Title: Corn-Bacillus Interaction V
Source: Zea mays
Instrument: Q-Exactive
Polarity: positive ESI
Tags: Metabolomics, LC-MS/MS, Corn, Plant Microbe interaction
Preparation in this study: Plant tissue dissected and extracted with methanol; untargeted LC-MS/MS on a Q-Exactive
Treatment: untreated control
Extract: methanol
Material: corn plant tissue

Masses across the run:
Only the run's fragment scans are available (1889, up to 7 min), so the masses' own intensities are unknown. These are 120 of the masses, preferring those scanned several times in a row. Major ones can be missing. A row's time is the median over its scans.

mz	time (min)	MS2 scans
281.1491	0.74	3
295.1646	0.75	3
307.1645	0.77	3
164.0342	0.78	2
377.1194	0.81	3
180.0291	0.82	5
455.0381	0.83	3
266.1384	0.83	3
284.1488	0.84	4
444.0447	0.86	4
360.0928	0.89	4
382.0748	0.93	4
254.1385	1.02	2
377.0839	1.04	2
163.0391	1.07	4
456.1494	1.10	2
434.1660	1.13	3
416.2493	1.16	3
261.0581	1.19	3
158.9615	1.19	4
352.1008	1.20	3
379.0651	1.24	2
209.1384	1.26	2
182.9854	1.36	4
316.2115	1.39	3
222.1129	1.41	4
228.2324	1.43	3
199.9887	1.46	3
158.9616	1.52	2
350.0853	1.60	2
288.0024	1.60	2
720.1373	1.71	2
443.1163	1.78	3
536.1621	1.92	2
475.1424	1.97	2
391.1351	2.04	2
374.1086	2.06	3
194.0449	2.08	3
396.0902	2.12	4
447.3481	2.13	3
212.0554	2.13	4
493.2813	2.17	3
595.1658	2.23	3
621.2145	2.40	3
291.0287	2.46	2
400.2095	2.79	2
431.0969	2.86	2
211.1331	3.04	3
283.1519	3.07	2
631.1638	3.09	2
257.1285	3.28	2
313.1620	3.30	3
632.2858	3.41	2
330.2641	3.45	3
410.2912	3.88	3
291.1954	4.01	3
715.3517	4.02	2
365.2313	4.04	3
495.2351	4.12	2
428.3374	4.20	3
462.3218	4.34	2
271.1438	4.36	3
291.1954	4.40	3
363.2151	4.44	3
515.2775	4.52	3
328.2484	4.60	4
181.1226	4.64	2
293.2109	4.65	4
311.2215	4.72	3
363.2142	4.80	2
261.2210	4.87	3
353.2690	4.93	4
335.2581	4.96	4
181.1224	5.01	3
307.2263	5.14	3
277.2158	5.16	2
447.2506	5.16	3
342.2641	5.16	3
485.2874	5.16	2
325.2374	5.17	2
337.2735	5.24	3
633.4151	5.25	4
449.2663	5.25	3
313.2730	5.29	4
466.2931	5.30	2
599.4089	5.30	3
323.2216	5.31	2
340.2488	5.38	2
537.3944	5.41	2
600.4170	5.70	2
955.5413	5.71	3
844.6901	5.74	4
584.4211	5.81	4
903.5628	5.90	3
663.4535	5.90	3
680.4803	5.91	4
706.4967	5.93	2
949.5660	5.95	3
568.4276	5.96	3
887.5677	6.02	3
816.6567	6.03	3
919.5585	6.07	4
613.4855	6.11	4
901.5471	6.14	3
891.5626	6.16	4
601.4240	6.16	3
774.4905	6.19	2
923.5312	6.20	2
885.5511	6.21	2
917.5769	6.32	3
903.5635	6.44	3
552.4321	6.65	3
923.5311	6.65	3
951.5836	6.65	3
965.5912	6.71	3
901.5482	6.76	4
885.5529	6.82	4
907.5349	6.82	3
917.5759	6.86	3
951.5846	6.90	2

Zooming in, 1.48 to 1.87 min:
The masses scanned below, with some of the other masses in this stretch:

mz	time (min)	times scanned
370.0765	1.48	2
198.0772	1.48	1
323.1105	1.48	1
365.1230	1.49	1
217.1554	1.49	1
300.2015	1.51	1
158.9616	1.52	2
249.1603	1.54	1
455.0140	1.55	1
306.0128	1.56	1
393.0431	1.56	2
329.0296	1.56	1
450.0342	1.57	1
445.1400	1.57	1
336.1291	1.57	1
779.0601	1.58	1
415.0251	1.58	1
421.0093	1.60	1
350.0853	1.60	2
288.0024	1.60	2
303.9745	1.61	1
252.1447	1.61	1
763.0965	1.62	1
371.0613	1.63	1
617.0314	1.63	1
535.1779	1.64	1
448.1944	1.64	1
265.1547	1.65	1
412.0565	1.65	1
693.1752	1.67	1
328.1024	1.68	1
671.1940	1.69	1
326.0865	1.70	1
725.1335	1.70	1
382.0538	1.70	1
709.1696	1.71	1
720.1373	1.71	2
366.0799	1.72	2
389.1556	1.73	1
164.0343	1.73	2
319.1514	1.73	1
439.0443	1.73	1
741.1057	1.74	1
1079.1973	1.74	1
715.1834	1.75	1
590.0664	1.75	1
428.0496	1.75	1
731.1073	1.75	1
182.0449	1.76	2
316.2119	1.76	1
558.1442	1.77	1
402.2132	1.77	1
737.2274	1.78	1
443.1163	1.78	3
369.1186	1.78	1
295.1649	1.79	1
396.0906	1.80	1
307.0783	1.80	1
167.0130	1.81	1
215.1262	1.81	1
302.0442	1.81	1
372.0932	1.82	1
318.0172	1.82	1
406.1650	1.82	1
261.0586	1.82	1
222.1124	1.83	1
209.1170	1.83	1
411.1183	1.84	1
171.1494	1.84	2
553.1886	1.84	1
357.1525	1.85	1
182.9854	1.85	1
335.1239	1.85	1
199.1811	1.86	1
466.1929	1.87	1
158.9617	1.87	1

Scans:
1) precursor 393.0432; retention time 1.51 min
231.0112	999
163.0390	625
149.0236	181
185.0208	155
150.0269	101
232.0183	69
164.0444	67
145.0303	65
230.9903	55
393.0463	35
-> Tentatively 2-O-Caffeoylhydroxycitric acid, O=C(O)CC(O)(C(=O)O)C(OC(=O)C=Cc1ccc(O)c(O)c1)C(=O)O (C15H14O11, [M+Na]+).
Annotated peaks: 149.0236 C8H5O3+; 163.0390 C9H7O3+; 185.0208 C9H6NaO3+; 231.0112 C6H8NaO8+; 393.0463 C15H14NaO11+ precursor
Chance of each structure for C15H14O11 [M+Na]+: 2-O-Caffeoylhydroxycitric acid, O=C(O)CC(O)(C(=O)O)C(OC(=O)C=Cc1ccc(O)c(O)c1)C(=O)O 59%; something else 41%

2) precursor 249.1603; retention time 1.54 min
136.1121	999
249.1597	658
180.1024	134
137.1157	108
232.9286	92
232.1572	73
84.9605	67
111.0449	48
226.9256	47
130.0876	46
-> Fragments with one fitting formula: 136.1121 C9H14N+. Tentative formulas, best first: C14H21N2O2+, score 0.41. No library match.

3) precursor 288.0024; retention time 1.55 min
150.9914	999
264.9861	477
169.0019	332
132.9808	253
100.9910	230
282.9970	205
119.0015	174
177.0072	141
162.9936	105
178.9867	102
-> Likely calcium adduct ion: CaC9H9N2O5Na+.

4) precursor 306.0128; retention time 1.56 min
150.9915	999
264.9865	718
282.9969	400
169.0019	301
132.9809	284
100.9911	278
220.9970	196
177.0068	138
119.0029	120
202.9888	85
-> Likely iron adduct ion: FeC6H15N2O7Na+.

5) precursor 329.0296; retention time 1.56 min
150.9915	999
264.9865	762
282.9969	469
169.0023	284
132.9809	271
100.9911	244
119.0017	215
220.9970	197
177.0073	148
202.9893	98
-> Likely calcium adduct ion: CaC10H13N2O8+.

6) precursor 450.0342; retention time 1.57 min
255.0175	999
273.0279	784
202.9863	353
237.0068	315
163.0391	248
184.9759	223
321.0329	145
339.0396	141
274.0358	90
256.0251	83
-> Tentative formulas, best first: C12H18N3NaO10PS+, score 0.30. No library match.

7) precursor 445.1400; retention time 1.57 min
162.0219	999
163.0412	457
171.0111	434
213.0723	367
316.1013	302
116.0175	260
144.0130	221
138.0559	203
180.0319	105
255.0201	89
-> Fragments with one fitting formula: 138.0559 C7H8NO2+. No confident formula. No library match.

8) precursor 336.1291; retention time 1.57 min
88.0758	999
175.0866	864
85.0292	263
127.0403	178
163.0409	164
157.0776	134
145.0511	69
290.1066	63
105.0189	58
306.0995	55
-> Ion formula probably C13H22NO9+. Another ion of the same compound would help confirm this.
Annotated peaks: 85.0292 C4H5O2+; 88.0758 C4H10NO+; 105.0189 C3H5O4+

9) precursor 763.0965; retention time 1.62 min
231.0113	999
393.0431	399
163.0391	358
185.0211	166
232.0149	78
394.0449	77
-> Appears at about the same time as scan 1, and the two masses fit one molecule, C15H14O11, as [M+Na]+ there and [2M+Na]+ here. The ion is then C30H28NaO22+.
Annotated peaks: 163.0391 C9H7O3+; 185.0211 C9H6NaO3+; 231.0113 C6H8NaO8+; 393.0431 C15H14NaO11+

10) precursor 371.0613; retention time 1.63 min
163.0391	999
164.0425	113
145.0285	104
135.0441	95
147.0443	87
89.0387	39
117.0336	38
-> Appears at about the same time as scan 1, and the two masses fit one molecule, C15H14O11, as [M+Na]+ there and [M+H]+ here. The ion is then C15H15O11+.
Annotated peaks: 135.0441 C8H7O2+; 145.0285 C9H5O2+; 147.0443 C9H7O2+; 163.0391 C9H7O3+
Chance of each structure for C15H14O11 [M+H]+: 2-O-Caffeoylhydroxycitric acid, O=C(O)CC(O)(C(=O)O)C(OC(=O)C=Cc1ccc(O)c(O)c1)C(=O)O 17%; something else 83%

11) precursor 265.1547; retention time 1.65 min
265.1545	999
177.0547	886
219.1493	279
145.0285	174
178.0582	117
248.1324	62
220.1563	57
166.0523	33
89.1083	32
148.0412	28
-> [M+H]+ of C14H20N2O3: Feruloylputrescine, COc1cc(C=CC(=O)NCCCCN)ccc1O. Class: Cinnamic acids and derivatives.
Annotated peaks: 145.0285 C9H5O2+; 177.0547 C10H9O3+ feruloyl acylium; 219.1493 C13H19N2O+; 265.1545 C14H21N2O3+ precursor
Chance of each structure for C14H20N2O3 [M+H]+: Feruloylputrescine, COc1cc(C=CC(=O)NCCCCN)ccc1O 96%; something else 4%

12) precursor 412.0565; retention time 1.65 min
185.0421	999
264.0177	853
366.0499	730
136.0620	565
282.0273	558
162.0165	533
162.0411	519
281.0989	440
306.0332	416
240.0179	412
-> Losses from the precursor: CH2O2 to 366.0499. No confident formula. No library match.

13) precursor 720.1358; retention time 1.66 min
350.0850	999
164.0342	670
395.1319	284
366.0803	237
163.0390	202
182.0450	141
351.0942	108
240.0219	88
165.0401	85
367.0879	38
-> Tentative formulas, best first: C38H26NO14+, score 0.13. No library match.

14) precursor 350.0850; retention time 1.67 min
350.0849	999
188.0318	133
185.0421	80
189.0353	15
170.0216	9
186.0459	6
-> Ion C14H17NNaO8+, likely [M+Na]+ of C14H17NO8; structure open.
Annotated peaks: 170.0216 C8H5NNaO2+; 185.0421 C6H10NaO5+; 188.0318 C8H7NNaO3+; 350.0849 C14H17NNaO8+ precursor
Chance of each structure for C14H17NO8 [M+Na]+: HBOA + O-Hex, O=C1Nc2ccccc2OC1OC1OC(CO)C(O)C(O)C1O 34%; O=C1Oc2ccccc2NC1OC1OC(CO)C(O)C(O)C1O 5%; something else 61%

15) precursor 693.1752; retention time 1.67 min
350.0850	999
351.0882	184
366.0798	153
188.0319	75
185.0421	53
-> No confident formula. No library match.

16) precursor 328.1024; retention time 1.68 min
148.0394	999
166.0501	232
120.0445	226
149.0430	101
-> Elutes with scan 14, and together they fit one molecule, C14H17NO8, as [M+Na]+ there and [M+H]+ here. So this ion is probably C14H18NO8+.
Annotated peaks: 120.0445 C7H6NO+; 148.0394 C8H6NO2+; 166.0501 C8H8NO3+
Chance of each structure for C14H17NO8 [M+H]+: HBOA + O-Hex, O=C1Nc2ccccc2OC1OC1OC(CO)C(O)C(O)C1O 37%; O=C1Oc2ccccc2NC1OC1OC(CO)C(O)C(O)C1O 11%; something else 52%

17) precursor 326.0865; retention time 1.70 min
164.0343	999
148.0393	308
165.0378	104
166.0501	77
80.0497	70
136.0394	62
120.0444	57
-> The ion is C14H16NO8+.
Annotated peaks: 80.0497 C5H6N+; 120.0444 C7H6NO+; 136.0394 C7H6NO2+; 148.0393 C8H6NO2+; 164.0343 C8H6NO3+; 166.0501 C8H8NO3+

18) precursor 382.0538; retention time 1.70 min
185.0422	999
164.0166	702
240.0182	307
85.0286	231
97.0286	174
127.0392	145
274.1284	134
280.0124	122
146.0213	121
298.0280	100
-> Fragments with one fitting formula: 127.0392 C6H7O3+, 97.0286 C5H5O2+, 85.0286 C4H5O2+. No confident formula. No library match.

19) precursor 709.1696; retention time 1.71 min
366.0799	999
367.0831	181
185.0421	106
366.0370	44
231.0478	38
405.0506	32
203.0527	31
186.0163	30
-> Ion formula probably C28H34N2NaO18+.
Annotated peaks: 185.0421 C6H10NaO5+; 366.0799 C14H17NNaO9+

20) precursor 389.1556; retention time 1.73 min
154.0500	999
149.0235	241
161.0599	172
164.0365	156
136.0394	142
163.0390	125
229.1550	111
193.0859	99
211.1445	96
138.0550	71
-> Tentative formulas, best first: C16H25N2O9+, score 0.61. If C16H25N2O9+: assigned product ions: 229.1550 C11H21N2O3+, 211.1445 C11H19N2O2+, 193.0859 C11H13O3+, 163.0390 C9H7O3+, 161.0599 C10H9O2+, 154.0500 C7H8NO3+, 149.0235 C8H5O3+, 138.0550 C7H8NO2+, 136.0394 C7H6NO2+. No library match.

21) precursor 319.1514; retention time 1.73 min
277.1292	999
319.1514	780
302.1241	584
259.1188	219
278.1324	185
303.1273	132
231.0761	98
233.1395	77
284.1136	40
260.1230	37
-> Ion formula probably C14H19N6O3+.
Annotated peaks: 231.0761 C12H11N2O3+; 233.1395 C12H17N4O+; 259.1188 C13H15N4O2+; 277.1292 C13H17N4O3+; 284.1136 C14H14N5O2+; 302.1241 C14H16N5O3+; 319.1514 C14H19N6O3+ precursor

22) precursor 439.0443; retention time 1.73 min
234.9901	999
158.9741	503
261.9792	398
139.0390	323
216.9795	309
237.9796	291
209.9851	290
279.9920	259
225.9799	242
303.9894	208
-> Reads as inorganic or metal-containing ion.

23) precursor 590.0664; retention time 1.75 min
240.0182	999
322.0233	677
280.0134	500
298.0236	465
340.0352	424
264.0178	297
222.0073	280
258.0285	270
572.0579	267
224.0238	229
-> Losses from the precursor: H2O to 572.0579. Tentative formulas, best first: C18H26NO17P2+, score 0.54; C23H22NNaO14P+, score 0.29. If C18H26NO17P2+: assigned product ions: 572.0579 C18H24NO16P2+, 322.0233 C10H14NO7P2+, 298.0236 C8H14NO7P2+, 264.0178 C8H12NO5P2+, 258.0285 C6H14NO6P2+, 240.0182 C6H12NO5P2+, 224.0238 C6H12NO4P2+, 222.0073 C6H10NO4P2+. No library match.

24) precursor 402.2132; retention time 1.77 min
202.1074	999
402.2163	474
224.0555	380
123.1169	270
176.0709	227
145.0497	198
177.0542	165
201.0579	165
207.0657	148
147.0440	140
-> Ion C19H32NO8+, likely [M+H]+ of C19H31NO8; structure open. A better scan would help confirm this.
Annotated peaks: 123.1169 C9H15+; 145.0497 C6H9O4+; 147.0440 C9H7O2+; 176.0709 C10H10NO2+; 177.0542 C10H9O3+; 202.1074 C9H16NO4+; 207.0657 C11H11O4+; 402.2163 C19H32NO8+ precursor
Chance of each structure for C19H31NO8 [M+H]+: CC1(C)CC(OC(=O)CCC(=O)O)CC(C)(C)N1CCOC(=O)CCC(=O)O (in silico) 18%; something else 82%

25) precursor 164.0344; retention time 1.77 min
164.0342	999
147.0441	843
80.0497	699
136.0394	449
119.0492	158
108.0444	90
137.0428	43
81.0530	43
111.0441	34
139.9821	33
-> Ion formula probably C8H6NO3+.
Annotated peaks: 80.0497 C5H6N+; 108.0444 C6H6NO+; 136.0394 C7H6NO2+; 164.0342 C8H6NO3+ precursor

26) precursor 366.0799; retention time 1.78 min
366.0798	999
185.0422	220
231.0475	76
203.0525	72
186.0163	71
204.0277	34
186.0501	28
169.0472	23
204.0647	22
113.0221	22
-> Tentatively DIBOA + O-Hex, O=C1C(OC2OC(CO)C(O)C(O)C2O)Oc2ccccc2N1O or a related isomer (C14H17NO9, [M+Na]+).
Annotated peaks: 169.0472 C6H10NaO4+; 185.0422 C6H10NaO5+; 186.0163 C8H5NNaO3+; 203.0525 C6H12NaO6+; 204.0277 C8H7NNaO4+; 204.0647 C11H10NO3+; 231.0475 C7H12NaO7+; 366.0798 C14H17NNaO9+ precursor
Chance of each structure for C14H17NO9 [M+Na]+: DIBOA + O-Hex, O=C1C(OC2OC(CO)C(O)C(O)C2O)Oc2ccccc2N1O 27%; O=C1C(O)Oc2ccccc2N1OC1OC(CO)C(O)C(O)C1O 5%; O=C1C(OC2OC(CO)C(O)C(O)C2O)c2ccccc2ON1O 4%; O=C1C(OC2C(CO)OC(O)C(O)C2O)Oc2ccccc2N1O 4%; something else 60%

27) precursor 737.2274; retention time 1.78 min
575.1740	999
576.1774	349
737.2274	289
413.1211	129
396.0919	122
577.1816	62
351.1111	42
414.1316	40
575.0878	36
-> Ion C32H42NaO18+, likely [M+Na]+ of C32H42O18; structure open.
Annotated peaks: 413.1211 C20H22NaO8+; 575.1740 C26H32NaO13+; 737.2274 C32H42NaO18+ precursor

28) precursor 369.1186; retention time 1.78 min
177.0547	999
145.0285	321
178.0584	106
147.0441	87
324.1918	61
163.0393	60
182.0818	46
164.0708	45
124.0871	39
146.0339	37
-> Tentative formulas, best first: C18H17N4O5+, score 0.10. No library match.

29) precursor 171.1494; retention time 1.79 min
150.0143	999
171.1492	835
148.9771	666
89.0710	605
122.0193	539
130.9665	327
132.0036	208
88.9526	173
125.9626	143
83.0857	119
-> Ion formula probably C9H19N2O+. The call may need more than this one scan. Much of the strong signal is not assigned to this ion.

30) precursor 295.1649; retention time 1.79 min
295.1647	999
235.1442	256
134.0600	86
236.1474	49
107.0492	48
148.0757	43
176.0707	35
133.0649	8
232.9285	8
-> Tentatively H-Tyr-Leu-OH, CC(C)CC(NC(=O)C(N)Cc1ccc(O)cc1)C(=O)O or a related isomer (C15H22N2O4, [M+H]+). A better scan would help confirm this.
Annotated peaks: 107.0492 C7H7O+; 134.0600 C8H8NO+; 148.0757 C9H10NO+; 176.0707 C10H10NO2+; 235.1442 C13H19N2O2+; 295.1647 C15H23N2O4+ precursor
Chance of each structure for C15H22N2O4 [M+H]+: H-Tyr-Leu-OH, CC(C)CC(NC(=O)C(N)Cc1ccc(O)cc1)C(=O)O 5%; H-Tyr-Ile-OH, CCC(C)C(NC(=O)C(N)Cc1ccc(O)cc1)C(=O)O 5%; CCCCC(NC(=O)C(N)Cc1ccc(O)cc1)C(=O)O 3%; something else 87%

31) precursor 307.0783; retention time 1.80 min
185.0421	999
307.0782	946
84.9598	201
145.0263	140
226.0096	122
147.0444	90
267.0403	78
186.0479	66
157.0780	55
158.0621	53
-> Likely calcium adduct ion: CaC13H19N2O2S+.

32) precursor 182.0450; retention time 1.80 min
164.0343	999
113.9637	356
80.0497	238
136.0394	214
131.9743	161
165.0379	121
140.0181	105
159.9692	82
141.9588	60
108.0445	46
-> Likely DIBOA, O=C1C(O)Oc2ccccc2N1O or a close isomer (C8H7NO4, [M+H]+).
Annotated peaks: 80.0497 C5H6N+; 108.0445 C6H6NO+; 136.0394 C7H6NO2+; 164.0343 C8H6NO3+
Chance of each structure for C8H7NO4 [M+H]+: DIBOA, O=C1C(O)Oc2ccccc2N1O 37%; O=C1Nc2ccc(O)cc2OC1O 4%; something else 59%

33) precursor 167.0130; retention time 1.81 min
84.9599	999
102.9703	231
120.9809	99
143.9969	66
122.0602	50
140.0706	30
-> Reads as inorganic or metal-containing ion.

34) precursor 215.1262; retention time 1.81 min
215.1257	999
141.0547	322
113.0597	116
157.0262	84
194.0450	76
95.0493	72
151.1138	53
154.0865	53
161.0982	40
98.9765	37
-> Ion formula probably C9H20NaO4+. Another ion of the same compound would help confirm this.

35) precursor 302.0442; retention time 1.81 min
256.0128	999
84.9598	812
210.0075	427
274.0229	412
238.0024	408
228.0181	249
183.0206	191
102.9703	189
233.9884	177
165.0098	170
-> Likely calcium adduct ion: CaC12H15O5Na+.

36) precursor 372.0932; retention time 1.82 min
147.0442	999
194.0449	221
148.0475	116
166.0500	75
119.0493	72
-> Ion formula probably C15H18NO10+.
Annotated peaks: 119.0493 C8H7O+; 147.0442 C9H7O2+; 166.0500 C8H8NO3+; 194.0449 C9H8NO4+

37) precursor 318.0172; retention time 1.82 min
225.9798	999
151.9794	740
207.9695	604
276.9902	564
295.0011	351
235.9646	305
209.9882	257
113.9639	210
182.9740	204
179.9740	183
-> Likely iron adduct ion: FeC12H12N3O4+.

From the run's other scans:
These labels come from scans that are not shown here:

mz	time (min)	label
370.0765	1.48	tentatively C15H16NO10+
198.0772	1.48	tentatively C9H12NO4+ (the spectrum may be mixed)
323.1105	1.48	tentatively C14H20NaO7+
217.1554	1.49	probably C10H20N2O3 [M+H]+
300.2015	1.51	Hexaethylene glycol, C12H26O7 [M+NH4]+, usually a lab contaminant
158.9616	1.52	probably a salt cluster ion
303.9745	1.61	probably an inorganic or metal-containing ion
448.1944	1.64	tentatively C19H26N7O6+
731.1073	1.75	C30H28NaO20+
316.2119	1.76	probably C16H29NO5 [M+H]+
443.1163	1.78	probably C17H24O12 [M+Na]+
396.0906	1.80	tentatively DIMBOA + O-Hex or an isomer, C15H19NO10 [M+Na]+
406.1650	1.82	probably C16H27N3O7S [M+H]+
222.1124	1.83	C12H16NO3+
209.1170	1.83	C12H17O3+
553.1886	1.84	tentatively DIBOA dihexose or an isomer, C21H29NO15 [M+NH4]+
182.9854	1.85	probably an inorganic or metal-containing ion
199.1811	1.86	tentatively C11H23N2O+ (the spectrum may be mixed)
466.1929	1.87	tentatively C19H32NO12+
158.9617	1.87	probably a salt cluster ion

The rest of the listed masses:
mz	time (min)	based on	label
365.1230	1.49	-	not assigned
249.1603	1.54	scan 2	not assigned
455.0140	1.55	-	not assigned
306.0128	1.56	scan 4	probably an iron adduct ion
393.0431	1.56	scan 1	tentatively 2-O-Caffeoylhydroxycitric acid, C15H14O11 [M+Na]+
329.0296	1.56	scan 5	probably a calcium adduct ion
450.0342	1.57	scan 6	not assigned
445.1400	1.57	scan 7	not assigned
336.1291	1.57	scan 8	tentatively C13H22NO9+
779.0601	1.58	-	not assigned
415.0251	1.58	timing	probably [M+2Na-H]+ of the molecule that gives 393.0431 (tentatively 2-O-Caffeoylhydroxycitric acid)
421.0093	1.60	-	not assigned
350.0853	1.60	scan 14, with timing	probably [M+Na]+ of the molecule that gives 328.1024 (C14H17NO8)
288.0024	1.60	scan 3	probably a calcium adduct ion
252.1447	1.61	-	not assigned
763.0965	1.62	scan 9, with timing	probably [2M+Na]+ of the molecule that gives 393.0431 (tentatively 2-O-Caffeoylhydroxycitric acid)
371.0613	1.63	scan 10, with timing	probably [M+H]+ of the molecule that gives 393.0431 (tentatively 2-O-Caffeoylhydroxycitric acid)
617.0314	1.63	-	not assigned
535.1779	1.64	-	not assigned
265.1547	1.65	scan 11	Feruloylputrescine, C14H20N2O3 [M+H]+
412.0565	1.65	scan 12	not assigned
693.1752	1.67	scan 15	not assigned
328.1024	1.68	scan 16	probably C14H17NO8 [M+H]+
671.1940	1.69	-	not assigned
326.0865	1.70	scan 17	C14H16NO8+
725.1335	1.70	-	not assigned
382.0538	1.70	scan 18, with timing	probably [M+K]+ of the molecule that gives 366.0799 (tentatively DIBOA + O-Hex or an isomer)
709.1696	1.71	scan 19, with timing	probably [2M+Na]+ of the molecule that gives 366.0799 (tentatively DIBOA + O-Hex or an isomer)
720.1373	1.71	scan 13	not assigned
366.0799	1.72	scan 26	tentatively DIBOA + O-Hex or an isomer, C14H17NO9 [M+Na]+
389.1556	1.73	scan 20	not assigned
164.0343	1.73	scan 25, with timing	probably [M+H-H2O]+ of the molecule that gives 182.0449 (likely DIBOA or an isomer)
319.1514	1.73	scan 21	tentatively C14H19N6O3+
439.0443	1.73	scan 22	probably an inorganic or metal-containing ion
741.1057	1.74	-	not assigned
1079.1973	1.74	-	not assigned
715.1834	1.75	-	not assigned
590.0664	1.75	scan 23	not assigned
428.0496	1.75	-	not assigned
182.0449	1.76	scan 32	likely DIBOA or an isomer, C8H7NO4 [M+H]+
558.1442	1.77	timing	probably [M+Na]+ of the molecule that gives 553.1886 (tentatively DIBOA dihexose or an isomer)
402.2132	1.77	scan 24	probably C19H31NO8 [M+H]+
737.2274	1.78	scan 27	probably C32H42O18 [M+Na]+
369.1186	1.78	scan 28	not assigned
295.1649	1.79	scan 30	tentatively H-Tyr-Leu-OH or an isomer, C15H22N2O4 [M+H]+
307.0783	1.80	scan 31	probably a calcium adduct ion
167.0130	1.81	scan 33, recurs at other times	probably an inorganic or metal-containing ion (perhaps background, or a peak's tail)
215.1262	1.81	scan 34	tentatively C9H20NaO4+
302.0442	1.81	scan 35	probably a calcium adduct ion
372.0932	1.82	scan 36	tentatively C15H18NO10+
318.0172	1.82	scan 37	probably an iron adduct ion
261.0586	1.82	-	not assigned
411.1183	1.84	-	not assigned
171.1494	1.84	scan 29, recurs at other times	tentatively C9H19N2O+ (the spectrum may be mixed) (perhaps background, or a peak's tail)
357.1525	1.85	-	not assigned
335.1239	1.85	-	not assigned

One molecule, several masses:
- At 1.56 min, 4 masses probably come from one molecule, tentatively 2-O-Caffeoylhydroxycitric acid (C15H14O11): 393.0431 [M+Na]+, 371.0613 [M+H]+, 415.0251 [M+2Na-H]+ and 763.0965 [2M+Na]+.
- At 1.68 min, 2 masses probably come from one molecule, C14H17NO8: 328.1024 [M+H]+ and 350.0853 [M+Na]+.
- At 1.72 min, 3 masses probably come from one molecule, tentatively DIBOA + O-Hex or an isomer (C14H17NO9): 366.0799 [M+Na]+, 382.0538 [M+K]+ and 709.1696 [2M+Na]+.
- At 1.76 min, 2 masses probably come from one molecule, likely DIBOA or an isomer (C8H7NO4): 182.0449 [M+H]+ and 164.0343 [M+H-H2O]+.
- At 1.84 min, 2 masses probably come from one molecule, tentatively DIBOA dihexose or an isomer (C21H29NO15): 553.1886 [M+NH4]+ and 558.1442 [M+Na]+.